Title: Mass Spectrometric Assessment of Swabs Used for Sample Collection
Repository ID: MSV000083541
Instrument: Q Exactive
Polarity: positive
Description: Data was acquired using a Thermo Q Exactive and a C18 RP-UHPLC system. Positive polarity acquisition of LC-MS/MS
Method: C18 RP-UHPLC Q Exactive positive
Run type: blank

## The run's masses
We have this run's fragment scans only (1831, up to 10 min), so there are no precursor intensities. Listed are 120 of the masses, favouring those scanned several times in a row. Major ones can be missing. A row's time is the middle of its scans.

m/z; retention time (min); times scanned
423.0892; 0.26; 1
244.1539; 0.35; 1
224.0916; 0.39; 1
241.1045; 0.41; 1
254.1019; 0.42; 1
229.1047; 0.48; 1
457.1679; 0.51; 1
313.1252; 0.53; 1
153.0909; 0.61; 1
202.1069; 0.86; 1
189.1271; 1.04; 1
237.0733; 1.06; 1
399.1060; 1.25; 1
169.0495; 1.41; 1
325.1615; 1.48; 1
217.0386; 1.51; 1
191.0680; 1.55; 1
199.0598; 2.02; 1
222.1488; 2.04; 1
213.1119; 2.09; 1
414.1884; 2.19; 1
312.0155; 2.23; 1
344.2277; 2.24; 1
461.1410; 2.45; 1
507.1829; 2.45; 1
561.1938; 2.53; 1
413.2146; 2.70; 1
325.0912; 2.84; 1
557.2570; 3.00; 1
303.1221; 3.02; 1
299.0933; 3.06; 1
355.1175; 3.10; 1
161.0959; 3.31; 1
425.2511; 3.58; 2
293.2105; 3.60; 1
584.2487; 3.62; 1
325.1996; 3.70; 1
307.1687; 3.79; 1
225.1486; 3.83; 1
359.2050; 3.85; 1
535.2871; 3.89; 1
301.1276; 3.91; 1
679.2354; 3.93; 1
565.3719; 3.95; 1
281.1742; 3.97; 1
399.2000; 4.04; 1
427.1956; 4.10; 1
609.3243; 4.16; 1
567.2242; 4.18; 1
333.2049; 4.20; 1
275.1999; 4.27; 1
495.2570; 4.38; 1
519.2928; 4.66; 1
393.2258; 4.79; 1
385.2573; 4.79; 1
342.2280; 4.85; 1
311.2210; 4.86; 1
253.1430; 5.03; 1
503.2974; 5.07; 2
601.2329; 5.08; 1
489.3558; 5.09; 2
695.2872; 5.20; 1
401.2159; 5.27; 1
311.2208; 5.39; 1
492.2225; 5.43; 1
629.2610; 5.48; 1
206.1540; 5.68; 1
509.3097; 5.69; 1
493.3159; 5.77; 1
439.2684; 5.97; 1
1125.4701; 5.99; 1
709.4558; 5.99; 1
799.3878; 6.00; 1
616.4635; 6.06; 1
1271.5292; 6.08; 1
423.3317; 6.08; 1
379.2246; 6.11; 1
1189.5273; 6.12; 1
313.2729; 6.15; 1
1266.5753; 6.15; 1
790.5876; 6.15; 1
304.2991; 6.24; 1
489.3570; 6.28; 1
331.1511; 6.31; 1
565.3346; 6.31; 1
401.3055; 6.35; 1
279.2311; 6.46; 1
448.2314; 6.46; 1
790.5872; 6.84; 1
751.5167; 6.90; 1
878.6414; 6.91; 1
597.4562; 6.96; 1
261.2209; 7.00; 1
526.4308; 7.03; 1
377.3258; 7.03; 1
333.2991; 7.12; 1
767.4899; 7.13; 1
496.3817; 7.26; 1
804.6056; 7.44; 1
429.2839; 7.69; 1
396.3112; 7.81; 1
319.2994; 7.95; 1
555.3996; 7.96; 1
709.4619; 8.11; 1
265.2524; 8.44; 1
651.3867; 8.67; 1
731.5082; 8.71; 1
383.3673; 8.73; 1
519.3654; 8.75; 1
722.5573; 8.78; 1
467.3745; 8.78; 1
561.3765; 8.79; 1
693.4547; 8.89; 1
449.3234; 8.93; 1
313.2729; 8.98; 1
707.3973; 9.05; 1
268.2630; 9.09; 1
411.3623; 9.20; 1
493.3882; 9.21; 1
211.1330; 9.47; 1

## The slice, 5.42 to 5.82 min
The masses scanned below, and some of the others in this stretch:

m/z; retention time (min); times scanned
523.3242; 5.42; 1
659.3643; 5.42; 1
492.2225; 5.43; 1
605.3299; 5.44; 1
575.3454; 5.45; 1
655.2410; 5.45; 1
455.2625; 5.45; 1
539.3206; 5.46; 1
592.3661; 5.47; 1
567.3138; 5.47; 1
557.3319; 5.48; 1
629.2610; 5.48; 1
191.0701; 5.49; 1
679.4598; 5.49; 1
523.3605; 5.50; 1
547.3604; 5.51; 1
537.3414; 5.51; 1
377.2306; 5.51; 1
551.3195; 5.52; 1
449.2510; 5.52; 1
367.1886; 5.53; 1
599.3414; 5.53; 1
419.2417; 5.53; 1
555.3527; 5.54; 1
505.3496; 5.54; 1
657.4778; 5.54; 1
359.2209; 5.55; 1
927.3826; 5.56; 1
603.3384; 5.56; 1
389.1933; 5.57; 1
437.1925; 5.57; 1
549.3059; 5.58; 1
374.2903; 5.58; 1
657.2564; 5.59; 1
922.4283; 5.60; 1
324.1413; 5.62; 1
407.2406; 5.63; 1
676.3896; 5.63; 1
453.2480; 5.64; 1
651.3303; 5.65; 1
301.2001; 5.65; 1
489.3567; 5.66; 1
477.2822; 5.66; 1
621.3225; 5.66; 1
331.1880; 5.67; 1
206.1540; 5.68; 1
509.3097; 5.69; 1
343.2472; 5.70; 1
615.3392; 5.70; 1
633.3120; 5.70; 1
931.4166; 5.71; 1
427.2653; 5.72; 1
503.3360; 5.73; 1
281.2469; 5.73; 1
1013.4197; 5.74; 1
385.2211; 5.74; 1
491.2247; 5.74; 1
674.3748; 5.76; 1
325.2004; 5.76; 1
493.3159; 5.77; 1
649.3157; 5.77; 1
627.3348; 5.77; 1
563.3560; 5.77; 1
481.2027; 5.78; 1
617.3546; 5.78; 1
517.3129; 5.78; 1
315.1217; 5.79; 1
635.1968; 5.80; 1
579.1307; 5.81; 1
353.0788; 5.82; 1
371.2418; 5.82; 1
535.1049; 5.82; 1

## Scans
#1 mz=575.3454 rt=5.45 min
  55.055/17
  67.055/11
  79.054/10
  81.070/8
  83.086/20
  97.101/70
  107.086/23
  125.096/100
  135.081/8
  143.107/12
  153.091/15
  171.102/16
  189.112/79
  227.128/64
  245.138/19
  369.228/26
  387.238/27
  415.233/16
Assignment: Ion formula probably C29H51O11+.
Assigned peaks:
  55.055: C4H7+
  67.055: C5H7+
  79.054: C6H7+
  81.070: C6H9+
  83.086: C6H11+
  97.101: C7H13+
  107.086: C8H11+
  135.081: C9H11O+
  143.107: C8H15O2+
  153.091: C9H13O2+
  171.102: C9H15O3+
  189.112: C9H17O4+
  227.128: C12H19O4+
  245.138: C12H21O5+
  369.228: C20H33O6+
  387.238: C20H35O7+
  415.233: C21H35O8+

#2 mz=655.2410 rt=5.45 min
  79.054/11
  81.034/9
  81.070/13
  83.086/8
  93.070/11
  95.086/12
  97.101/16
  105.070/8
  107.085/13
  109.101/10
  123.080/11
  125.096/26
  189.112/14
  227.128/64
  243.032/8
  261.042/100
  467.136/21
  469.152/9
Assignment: Small ions: 109.101 C8H13+, 107.085 C8H11+, 105.070 C8H9+, 97.101 C7H13+, 95.086 C7H11+, 93.070 C7H9+, 83.086 C6H11+, 81.070 C6H9+, 81.034 C5H5O+, 79.054 C6H7+. No formula scored well. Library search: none.

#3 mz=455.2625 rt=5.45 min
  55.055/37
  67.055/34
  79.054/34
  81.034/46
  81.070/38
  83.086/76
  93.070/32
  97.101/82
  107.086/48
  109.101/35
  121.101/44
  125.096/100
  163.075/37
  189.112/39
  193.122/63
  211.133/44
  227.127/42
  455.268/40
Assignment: Small ions: 109.101 C8H13+, 107.086 C8H11+, 97.101 C7H13+, 93.070 C7H9+, 83.086 C6H11+, 81.070 C6H9+, 81.034 C5H5O+, 79.054 C6H7+, 67.055 C5H7+, 55.055 C4H7+. Tentative formulas, best first: C24H39O8+ 0.48. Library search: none.

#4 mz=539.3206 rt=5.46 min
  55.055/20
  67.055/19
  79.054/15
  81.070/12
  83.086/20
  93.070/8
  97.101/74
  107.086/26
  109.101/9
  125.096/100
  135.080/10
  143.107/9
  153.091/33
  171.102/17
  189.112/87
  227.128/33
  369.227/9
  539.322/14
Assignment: Ion formula probably C29H47O9+. Another ion of the same compound would help confirm this.
Assigned peaks:
  55.055: C4H7+
  67.055: C5H7+
  79.054: C6H7+
  81.070: C6H9+
  83.086: C6H11+
  93.070: C7H9+
  97.101: C7H13+
  107.086: C8H11+
  109.101: C8H13+
  135.080: C9H11O+
  143.107: C8H15O2+
  153.091: C9H13O2+
  171.102: C9H15O3+
  189.112: C9H17O4+
  227.128: C12H19O4+
  369.227: C20H33O6+
  539.322: C29H47O9+ (precursor)

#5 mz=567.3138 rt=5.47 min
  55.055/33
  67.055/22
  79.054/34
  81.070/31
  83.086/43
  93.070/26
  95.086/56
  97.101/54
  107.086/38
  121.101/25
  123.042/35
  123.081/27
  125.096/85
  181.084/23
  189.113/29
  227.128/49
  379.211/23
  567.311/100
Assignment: Small ions: 107.086 C8H11+, 97.101 C7H13+, 95.086 C7H11+, 93.070 C7H9+, 83.086 C6H11+, 81.070 C6H9+, 79.054 C6H7+, 67.055 C5H7+, 55.055 C4H7+. Tentative formulas, best first: C28H48NaO10+ 0.13. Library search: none.

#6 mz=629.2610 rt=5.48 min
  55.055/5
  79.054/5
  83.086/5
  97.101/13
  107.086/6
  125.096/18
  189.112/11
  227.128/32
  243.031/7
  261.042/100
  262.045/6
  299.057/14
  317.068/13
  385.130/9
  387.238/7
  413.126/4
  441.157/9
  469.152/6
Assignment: Small ions: 107.086 C8H11+, 97.101 C7H13+, 83.086 C6H11+, 55.055 C4H7+. No formula scored well. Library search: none.

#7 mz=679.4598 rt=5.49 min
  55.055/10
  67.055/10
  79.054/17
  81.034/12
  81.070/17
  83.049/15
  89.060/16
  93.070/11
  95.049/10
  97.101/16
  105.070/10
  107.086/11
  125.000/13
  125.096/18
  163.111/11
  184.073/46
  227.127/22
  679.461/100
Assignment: Small ions: 107.086 C8H11+, 105.070 C8H9+, 97.101 C7H13+, 95.049 C6H7O+, 93.070 C7H9+, 89.060 C4H9O2+, 83.049 C5H7O+, 81.070 C6H9+, 81.034 C5H5O+, 79.054 C6H7+, 67.055 C5H7+, 55.055 C4H7+. No formula scored well. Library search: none.

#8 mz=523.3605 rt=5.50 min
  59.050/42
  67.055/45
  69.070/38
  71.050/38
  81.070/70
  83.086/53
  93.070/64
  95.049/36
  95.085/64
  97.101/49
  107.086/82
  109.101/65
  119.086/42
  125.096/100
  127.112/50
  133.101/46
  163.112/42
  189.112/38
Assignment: Ion formula probably C30H51O7+.
Assigned peaks:
  59.050: C3H7O+
  67.055: C5H7+
  69.070: C5H9+
  71.050: C4H7O+
  81.070: C6H9+
  83.086: C6H11+
  93.070: C7H9+
  95.049: C6H7O+
  95.085: C7H11+
  97.101: C7H13+
  107.086: C8H11+
  109.101: C8H13+
  119.086: C9H11+
  127.112: C8H15O+
  163.112: C11H15O+
  189.112: C9H17O4+

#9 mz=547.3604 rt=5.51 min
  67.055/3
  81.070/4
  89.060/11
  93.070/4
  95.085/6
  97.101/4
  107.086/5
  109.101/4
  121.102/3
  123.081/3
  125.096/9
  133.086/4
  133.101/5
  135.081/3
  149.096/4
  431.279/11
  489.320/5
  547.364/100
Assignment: Ion formula probably C32H51O7+. This scan alone may not settle the call.
Structure candidates for C32H50O7 [M+H]+, most likely first:
  C=C1CCC2C(C)(CCC=C(C)C)C(OC(C)=O)CCC2(C)C1CC(C(=O)OC)C(=O)C(C)C1(C)OCCO1 (0.08)
  C=C1C(=CC=C2CC(C(=O)OCCCC(=O)O)CC3(C)C2CCC3C(C)CCCC(C)(C)O)CC(O)CC1O (0.03)
  something else (0.89)
Assigned peaks:
  67.055: C5H7+
  81.070: C6H9+
  93.070: C7H9+
  95.085: C7H11+
  97.101: C7H13+
  107.086: C8H11+
  109.101: C8H13+
  135.081: C9H11O+
  149.096: C10H13O+
  431.279: C26H39O5+
  489.320: C29H45O6+ (C3H6O lost)
  547.364: C32H51O7+ (precursor)

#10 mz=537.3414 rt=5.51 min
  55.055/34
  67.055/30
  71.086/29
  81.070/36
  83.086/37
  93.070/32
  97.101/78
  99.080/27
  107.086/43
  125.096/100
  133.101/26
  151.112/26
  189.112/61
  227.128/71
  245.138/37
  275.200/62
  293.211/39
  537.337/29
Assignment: Ion formula probably C30H49O8+. Another ion of the same compound would help confirm this.
Assigned peaks:
  55.055: C4H7+
  67.055: C5H7+
  71.086: C5H11+
  81.070: C6H9+
  83.086: C6H11+
  93.070: C7H9+
  97.101: C7H13+
  99.080: C6H11O+
  107.086: C8H11+
  151.112: C10H15O+
  189.112: C9H17O4+
  227.128: C12H19O4+
  245.138: C12H21O5+
  275.200: C18H27O2+
  293.211: C18H29O3+
  537.337: C30H49O8+ (precursor)

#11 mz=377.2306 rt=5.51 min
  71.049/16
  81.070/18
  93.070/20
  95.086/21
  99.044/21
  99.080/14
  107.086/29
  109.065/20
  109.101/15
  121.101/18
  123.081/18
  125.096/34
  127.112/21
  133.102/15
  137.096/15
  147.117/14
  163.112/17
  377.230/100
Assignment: Ion formula probably C22H33O5+.
Assigned peaks:
  71.049: C4H7O+
  81.070: C6H9+
  93.070: C7H9+
  95.086: C7H11+
  99.044: C5H7O2+
  99.080: C6H11O+
  107.086: C8H11+
  109.065: C7H9O+
  109.101: C8H13+
  127.112: C8H15O+
  137.096: C9H13O+
  147.117: C11H15+
  163.112: C11H15O+
  377.230: C22H33O5+ (precursor)

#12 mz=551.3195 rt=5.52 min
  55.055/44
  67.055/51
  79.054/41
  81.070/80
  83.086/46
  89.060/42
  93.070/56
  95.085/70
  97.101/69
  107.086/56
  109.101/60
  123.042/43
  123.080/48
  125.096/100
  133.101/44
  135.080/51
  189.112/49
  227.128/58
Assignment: Ion formula probably C28H48NaO9+. Another ion of the same compound would help confirm this.
Assigned peaks:
  55.055: C4H7+
  67.055: C5H7+
  79.054: C6H7+
  81.070: C6H9+
  83.086: C6H11+
  89.060: C4H9O2+
  93.070: C7H9+
  95.085: C7H11+
  97.101: C7H13+
  107.086: C8H11+
  109.101: C8H13+
  123.042: C5H8NaO2+
  135.080: C9H11O+
  189.112: C9H17O4+
  227.128: C12H19O4+

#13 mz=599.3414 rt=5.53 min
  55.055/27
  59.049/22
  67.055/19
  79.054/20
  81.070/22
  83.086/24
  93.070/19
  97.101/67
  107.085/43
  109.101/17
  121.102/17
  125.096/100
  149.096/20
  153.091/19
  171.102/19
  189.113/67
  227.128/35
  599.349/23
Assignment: Ion formula probably C31H51O11+.
Assigned peaks:
  55.055: C4H7+
  59.049: C3H7O+
  67.055: C5H7+
  79.054: C6H7+
  81.070: C6H9+
  83.086: C6H11+
  93.070: C7H9+
  97.101: C7H13+
  107.085: C8H11+
  109.101: C8H13+
  149.096: C10H13O+
  153.091: C9H13O2+
  171.102: C9H15O3+
  189.113: C9H17O4+
  227.128: C12H19O4+
  599.349: C31H51O11+ (precursor)

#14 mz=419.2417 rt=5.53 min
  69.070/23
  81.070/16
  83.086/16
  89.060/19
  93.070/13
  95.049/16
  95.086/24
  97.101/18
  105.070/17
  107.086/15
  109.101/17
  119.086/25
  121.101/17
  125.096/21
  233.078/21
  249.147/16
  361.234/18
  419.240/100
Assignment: Ion formula probably C22H36NaO6+. This scan alone may not settle the call.
Assigned peaks:
  69.070: C5H9+
  81.070: C6H9+
  83.086: C6H11+
  93.070: C7H9+
  95.049: C6H7O+
  95.086: C7H11+
  97.101: C7H13+
  105.070: C8H9+
  107.086: C8H11+
  109.101: C8H13+
  119.086: C9H11+
  233.078: C11H14NaO4+
  249.147: C13H22NaO3+
  361.234: C20H34NaO4+ (C2H2O2 lost)
  419.240: C22H36NaO6+ (precursor)

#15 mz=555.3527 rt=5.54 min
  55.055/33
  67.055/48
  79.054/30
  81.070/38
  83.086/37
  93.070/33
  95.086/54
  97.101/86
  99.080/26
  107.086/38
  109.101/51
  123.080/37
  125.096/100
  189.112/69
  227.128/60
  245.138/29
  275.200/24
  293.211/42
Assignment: Ion formula probably C30H51O9+.
Assigned peaks:
  55.055: C4H7+
  67.055: C5H7+
  79.054: C6H7+
  81.070: C6H9+
  83.086: C6H11+
  93.070: C7H9+
  95.086: C7H11+
  97.101: C7H13+
  99.080: C6H11O+
  107.086: C8H11+
  109.101: C8H13+
  189.112: C9H17O4+
  227.128: C12H19O4+
  245.138: C12H21O5+
  275.200: C18H27O2+
  293.211: C18H29O3+

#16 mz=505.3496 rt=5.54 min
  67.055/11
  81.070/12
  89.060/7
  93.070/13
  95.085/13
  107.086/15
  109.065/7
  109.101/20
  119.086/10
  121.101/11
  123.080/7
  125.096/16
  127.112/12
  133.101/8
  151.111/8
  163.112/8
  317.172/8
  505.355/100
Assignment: Tentative formulas, best first: C30H49O6+ 0.67; C28H50NaO6+ 0.13; C25H49N2O8+ 0.12. If right, neutral C30H48O6, [M+H]+. If C30H49O6+: fragment formulas: 163.112 C11H15O+, 151.111 C10H15O+, 127.112 C8H15O+, 119.086 C9H11+, 109.101 C8H13+, 109.065 C7H9O+, 107.086 C8H11+, 95.085 C7H11+, 93.070 C7H9+, 81.070 C6H9+, 67.055 C5H7+. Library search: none. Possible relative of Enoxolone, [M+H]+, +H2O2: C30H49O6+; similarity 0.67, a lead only.

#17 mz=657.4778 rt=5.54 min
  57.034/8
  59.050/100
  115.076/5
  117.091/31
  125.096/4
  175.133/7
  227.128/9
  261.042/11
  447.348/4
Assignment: [M+H]+ of C33H68O12: PPG (11), CC(O)COC(C)COC(C)COC(C)COC(C)COC(C)COC(C)COC(C)COC(C)COC(C)COC(C)CO.
Structure candidates for C33H68O12 [M+H]+, most likely first:
  PPG (11), CC(O)COC(C)COC(C)COC(C)COC(C)COC(C)COC(C)COC(C)COC(C)COC(C)COC(C)CO (0.90)
  something else (0.10)
Assigned peaks:
  57.034: C3H5O+
  59.050: C3H7O+
  115.076: C6H11O2+
  117.091: C6H13O2+
  175.133: C9H19O3+
  227.128: C12H19O4+

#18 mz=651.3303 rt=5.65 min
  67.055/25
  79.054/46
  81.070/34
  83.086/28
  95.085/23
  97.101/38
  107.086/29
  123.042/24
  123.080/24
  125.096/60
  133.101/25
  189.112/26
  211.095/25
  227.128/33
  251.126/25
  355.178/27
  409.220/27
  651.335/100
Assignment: Small ions: 107.086 C8H11+, 97.101 C7H13+, 95.085 C7H11+, 83.086 C6H11+, 81.070 C6H9+, 79.054 C6H7+, 67.055 C5H7+. No formula scored well. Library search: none.

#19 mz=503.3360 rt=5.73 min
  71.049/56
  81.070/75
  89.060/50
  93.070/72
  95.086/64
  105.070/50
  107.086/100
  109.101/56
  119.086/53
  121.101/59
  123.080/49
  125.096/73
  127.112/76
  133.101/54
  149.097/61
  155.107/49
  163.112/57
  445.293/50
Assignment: Ion formula probably C30H47O6+.
Assigned peaks:
  71.049: C4H7O+
  81.070: C6H9+
  93.070: C7H9+
  95.086: C7H11+
  105.070: C8H9+
  107.086: C8H11+
  109.101: C8H13+
  119.086: C9H11+
  127.112: C8H15O+
  149.097: C10H13O+
  155.107: C9H15O2+
  163.112: C11H15O+

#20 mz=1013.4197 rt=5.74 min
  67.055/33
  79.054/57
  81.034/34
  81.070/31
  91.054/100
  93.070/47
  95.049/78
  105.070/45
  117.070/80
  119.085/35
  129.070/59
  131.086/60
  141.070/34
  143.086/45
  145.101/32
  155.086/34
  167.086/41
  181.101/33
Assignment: Small ions: 155.086 C12H11+, 145.101 C11H13+, 143.086 C11H11+, 141.070 C11H9+, 131.086 C10H11+, 129.070 C10H9+, 119.085 C9H11+, 117.070 C9H9+, 105.070 C8H9+, 95.049 C6H7O+, 93.070 C7H9+, 91.054 C7H7+, 81.070 C6H9+, 81.034 C5H5O+, 79.054 C6H7+, 67.055 C5H7+. No formula scored well. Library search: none.

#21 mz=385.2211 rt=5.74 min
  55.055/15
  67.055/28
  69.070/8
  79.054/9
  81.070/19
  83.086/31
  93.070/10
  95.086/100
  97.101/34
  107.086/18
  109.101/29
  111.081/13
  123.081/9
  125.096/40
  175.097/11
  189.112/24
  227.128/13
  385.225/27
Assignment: Tentative formulas, best first: C20H33O7+ 0.81. If C20H33O7+: peaks explained: 227.128 C12H19O4+, 189.112 C9H17O4+, 175.097 C8H15O4+, 111.081 C7H11O+, 109.101 C8H13+, 107.086 C8H11+, 97.101 C7H13+, 95.086 C7H11+, 93.070 C7H9+, 83.086 C6H11+, 81.070 C6H9+, 79.054 C6H7+, 69.070 C5H9+, 67.055 C5H7+, 55.055 C4H7+. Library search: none. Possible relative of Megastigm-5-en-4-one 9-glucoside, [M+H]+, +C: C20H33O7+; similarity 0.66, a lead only.

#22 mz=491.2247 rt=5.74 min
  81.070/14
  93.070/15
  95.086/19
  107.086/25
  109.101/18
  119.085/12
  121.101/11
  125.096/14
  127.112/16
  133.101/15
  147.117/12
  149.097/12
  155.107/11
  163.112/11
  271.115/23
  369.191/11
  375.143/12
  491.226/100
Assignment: Ion C24H36NaO9+, likely [M+Na]+ of C24H36O9; structure open. This scan alone may not settle the call.
Assigned peaks:
  81.070: C6H9+
  93.070: C7H9+
  95.086: C7H11+
  107.086: C8H11+
  109.101: C8H13+
  119.085: C9H11+
  127.112: C8H15O+
  147.117: C11H15+
  149.097: C10H13O+
  155.107: C9H15O2+
  163.112: C11H15O+
  271.115: C11H20NaO6+
  369.191: C19H29O7+
  375.143: C18H24NaO7+
  491.226: C24H36NaO9+ (precursor)

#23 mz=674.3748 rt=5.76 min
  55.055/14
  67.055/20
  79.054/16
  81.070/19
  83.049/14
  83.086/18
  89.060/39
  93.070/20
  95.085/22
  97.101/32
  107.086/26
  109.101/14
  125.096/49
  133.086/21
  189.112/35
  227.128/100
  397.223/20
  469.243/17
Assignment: Tentative formulas, best first: C33H56NO13+ 0.55. If right, neutral C33H52O13, [M+NH4]+. If C33H56NO13+: assigned ions: 469.243 C24H37O9+, 397.223 C21H33O7+, 227.128 C12H19O4+, 189.112 C9H17O4+, 109.101 C8H13+, 107.086 C8H11+, 97.101 C7H13+, 95.085 C7H11+, 93.070 C7H9+, 89.060 C4H9O2+, 83.086 C6H11+, 83.049 C5H7O+, 81.070 C6H9+, 79.054 C6H7+, 67.055 C5H7+, 55.055 C4H7+. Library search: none.

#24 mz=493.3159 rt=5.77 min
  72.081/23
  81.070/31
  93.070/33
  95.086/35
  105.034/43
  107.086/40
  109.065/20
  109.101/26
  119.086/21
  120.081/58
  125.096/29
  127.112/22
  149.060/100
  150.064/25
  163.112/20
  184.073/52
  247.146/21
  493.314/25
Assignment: Small ions: 163.112 C11H15O+, 127.112 C8H15O+, 120.081 C8H10N+, 119.086 C9H11+, 109.101 C8H13+, 109.065 C7H9O+, 107.086 C8H11+, 95.086 C7H11+, 93.070 C7H9+, 81.070 C6H9+, 72.081 C4H10N+. No formula scored well. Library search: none.

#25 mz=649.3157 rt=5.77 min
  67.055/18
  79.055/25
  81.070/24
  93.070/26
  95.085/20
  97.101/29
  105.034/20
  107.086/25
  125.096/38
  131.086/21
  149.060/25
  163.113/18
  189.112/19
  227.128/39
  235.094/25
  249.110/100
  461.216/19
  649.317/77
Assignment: Small ions: 131.086 C10H11+, 107.086 C8H11+, 97.101 C7H13+, 95.085 C7H11+, 93.070 C7H9+, 81.070 C6H9+, 79.055 C6H7+, 67.055 C5H7+. No formula scored well. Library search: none.

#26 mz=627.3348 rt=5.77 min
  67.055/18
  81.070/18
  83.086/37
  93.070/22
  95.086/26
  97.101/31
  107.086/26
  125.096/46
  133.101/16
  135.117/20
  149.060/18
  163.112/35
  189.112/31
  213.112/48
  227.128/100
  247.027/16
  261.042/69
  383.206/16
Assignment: Small ions: 163.112 C11H15O+, 135.117 C10H15+, 107.086 C8H11+, 97.101 C7H13+, 95.086 C7H11+, 93.070 C7H9+, 83.086 C6H11+, 81.070 C6H9+, 67.055 C5H7+. No formula scored well. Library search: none.

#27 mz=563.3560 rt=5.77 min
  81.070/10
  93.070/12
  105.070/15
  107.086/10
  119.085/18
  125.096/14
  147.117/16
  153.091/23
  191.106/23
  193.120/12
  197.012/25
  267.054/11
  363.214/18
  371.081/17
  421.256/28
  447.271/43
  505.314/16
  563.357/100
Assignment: Ion formula probably C30H52NaO8+.
Structure candidates for C30H52O8 [M+Na]+, most likely first:
  CC(C)(O)C=CCC(C)(O)C1CCC(C)(C2CCC(C3(C)CCC(C(C)(O)CC=CC(C)(C)OO)O3)O2)O1 (0.11)
  something else (0.89)
Assigned peaks:
  81.070: C6H9+
  93.070: C7H9+
  105.070: C8H9+
  107.086: C8H11+
  119.085: C9H11+
  147.117: C11H15+
  153.091: C9H13O2+
  191.106: C12H15O2+
  193.120: C10H18NaO2+
  363.214: C19H32NaO5+
  421.256: C22H38NaO6+
  447.271: C24H40NaO6+
  563.357: C30H52NaO8+ (precursor)

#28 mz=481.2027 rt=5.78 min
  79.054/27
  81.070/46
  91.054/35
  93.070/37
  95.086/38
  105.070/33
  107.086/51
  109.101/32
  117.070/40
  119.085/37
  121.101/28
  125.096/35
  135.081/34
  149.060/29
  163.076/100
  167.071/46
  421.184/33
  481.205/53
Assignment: Tentative formulas, best first: C19H33N2O12+ 0.79. If right, neutral C19H32N2O12, [M+H]+. If C19H33N2O12+: assigned ions: 167.071 C9H11O3+, 163.076 C10H11O2+, 149.060 C9H9O2+, 135.081 C9H11O+, 119.085 C9H11+, 117.070 C9H9+, 109.101 C8H13+, 107.086 C8H11+, 105.070 C8H9+, 95.086 C7H11+, 93.070 C7H9+, 91.054 C7H7+, 81.070 C6H9+, 79.054 C6H7+. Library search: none.

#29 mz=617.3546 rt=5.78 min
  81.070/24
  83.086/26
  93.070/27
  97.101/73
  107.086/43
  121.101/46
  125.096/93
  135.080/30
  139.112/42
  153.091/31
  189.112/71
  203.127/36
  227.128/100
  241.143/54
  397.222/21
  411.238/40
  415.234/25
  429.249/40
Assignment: Ion formula probably C31H53O12+.
Assigned peaks:
  81.070: C6H9+
  83.086: C6H11+
  93.070: C7H9+
  97.101: C7H13+
  107.086: C8H11+
  135.080: C9H11O+
  139.112: C9H15O+
  153.091: C9H13O2+
  189.112: C9H17O4+
  227.128: C12H19O4+
  241.143: C13H21O4+
  397.222: C21H33O7+
  411.238: C22H35O7+
  415.234: C21H35O8+
  429.249: C22H37O8+

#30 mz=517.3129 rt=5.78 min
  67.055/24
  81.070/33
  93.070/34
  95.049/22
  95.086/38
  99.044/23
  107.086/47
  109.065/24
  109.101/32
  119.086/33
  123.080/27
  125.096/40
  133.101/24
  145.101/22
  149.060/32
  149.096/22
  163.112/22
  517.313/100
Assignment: Small ions: 163.112 C11H15O+, 149.096 C10H13O+, 145.101 C11H13+, 119.086 C9H11+, 109.101 C8H13+, 109.065 C7H9O+, 107.086 C8H11+, 99.044 C5H7O2+, 95.086 C7H11+, 95.049 C6H7O+, 93.070 C7H9+, 81.070 C6H9+, 67.055 C5H7+. No formula scored well. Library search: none.

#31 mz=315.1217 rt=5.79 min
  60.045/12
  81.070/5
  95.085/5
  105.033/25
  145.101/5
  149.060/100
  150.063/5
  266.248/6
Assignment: Tentatively Diethylene glycol dibenzoate, O=C(OCCOCCOC(=O)c1ccccc1)c1ccccc1 (C18H18O5, [M+H]+).
Structure candidates for C18H18O5 [M+H]+, most likely first:
  Diethylene glycol dibenzoate, O=C(OCCOCCOC(=O)c1ccccc1)c1ccccc1 (0.56)
  something else (0.44)
Assigned peaks:
  81.070: C6H9+
  95.085: C7H11+
  105.033: C7H5O+
  145.101: C11H13+
  149.060: C9H9O2+

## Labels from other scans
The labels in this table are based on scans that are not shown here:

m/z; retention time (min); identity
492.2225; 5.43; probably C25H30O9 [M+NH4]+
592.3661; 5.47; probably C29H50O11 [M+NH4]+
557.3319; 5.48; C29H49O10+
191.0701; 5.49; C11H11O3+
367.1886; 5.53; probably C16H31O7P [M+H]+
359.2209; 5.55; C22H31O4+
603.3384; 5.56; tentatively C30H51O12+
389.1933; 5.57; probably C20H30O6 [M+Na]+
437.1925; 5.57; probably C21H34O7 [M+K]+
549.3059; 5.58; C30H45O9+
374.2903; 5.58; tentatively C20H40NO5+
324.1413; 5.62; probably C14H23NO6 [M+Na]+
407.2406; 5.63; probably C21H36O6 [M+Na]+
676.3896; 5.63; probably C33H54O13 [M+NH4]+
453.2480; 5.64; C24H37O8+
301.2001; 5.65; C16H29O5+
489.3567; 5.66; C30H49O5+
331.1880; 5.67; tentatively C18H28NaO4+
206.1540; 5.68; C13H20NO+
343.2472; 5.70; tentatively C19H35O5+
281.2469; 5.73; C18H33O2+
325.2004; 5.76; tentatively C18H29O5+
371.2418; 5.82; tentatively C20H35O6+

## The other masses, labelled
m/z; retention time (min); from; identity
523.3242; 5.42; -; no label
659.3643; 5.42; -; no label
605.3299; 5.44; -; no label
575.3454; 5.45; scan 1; tentatively C29H51O11+
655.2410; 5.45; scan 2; no label
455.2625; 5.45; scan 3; no label
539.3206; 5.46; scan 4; tentatively C29H47O9+
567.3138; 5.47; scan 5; no label
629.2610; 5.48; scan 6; no label
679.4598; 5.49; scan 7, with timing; probably [M+Na]+ of the molecule that gives 657.4778 (PPG (11)), usually a lab contaminant
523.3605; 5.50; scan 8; tentatively C30H51O7+
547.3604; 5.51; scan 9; tentatively C32H51O7+
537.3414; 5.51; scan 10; tentatively C30H49O8+
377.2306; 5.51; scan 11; tentatively C22H33O5+
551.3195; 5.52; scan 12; tentatively C28H48NaO9+
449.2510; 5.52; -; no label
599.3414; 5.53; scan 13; tentatively C31H51O11+
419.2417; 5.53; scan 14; tentatively C22H36NaO6+
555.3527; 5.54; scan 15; tentatively C30H51O9+
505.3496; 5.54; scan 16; no label
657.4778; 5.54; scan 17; PPG (11), C33H68O12 [M+H]+, usually a lab contaminant
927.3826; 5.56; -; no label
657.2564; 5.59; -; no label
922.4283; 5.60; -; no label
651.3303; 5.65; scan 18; no label
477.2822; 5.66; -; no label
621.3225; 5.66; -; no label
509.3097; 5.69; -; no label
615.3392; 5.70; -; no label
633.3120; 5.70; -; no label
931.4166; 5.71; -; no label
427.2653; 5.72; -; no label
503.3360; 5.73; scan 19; tentatively C30H47O6+
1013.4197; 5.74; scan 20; no label
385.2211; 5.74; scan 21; no label
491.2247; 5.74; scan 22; probably C24H36O9 [M+Na]+
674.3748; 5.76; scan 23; no label
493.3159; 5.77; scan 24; no label
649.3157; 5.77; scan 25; no label
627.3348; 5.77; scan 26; no label
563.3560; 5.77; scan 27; tentatively C30H52NaO8+
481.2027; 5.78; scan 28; no label
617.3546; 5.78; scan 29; tentatively C31H53O12+
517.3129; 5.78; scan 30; no label
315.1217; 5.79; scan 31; tentatively Diethylene glycol dibenzoate, C18H18O5 [M+H]+, usually a lab contaminant
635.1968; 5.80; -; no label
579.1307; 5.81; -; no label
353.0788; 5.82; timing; probably [M+K]+ of the molecule that gives 315.1217 (tentatively Diethylene glycol dibenzoate), usually a lab contaminant
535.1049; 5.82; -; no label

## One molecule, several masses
- At 5.54 min, 2 masses probably come from one molecule, PPG (11) (C33H68O12), usually a lab contaminant: 657.4778 [M+H]+ and 679.4598 [M+Na]+.
- At 5.79 min, 2 masses probably come from one molecule, tentatively Diethylene glycol dibenzoate (C18H18O5), usually a lab contaminant: 315.1217 [M+H]+ and 353.0788 [M+K]+.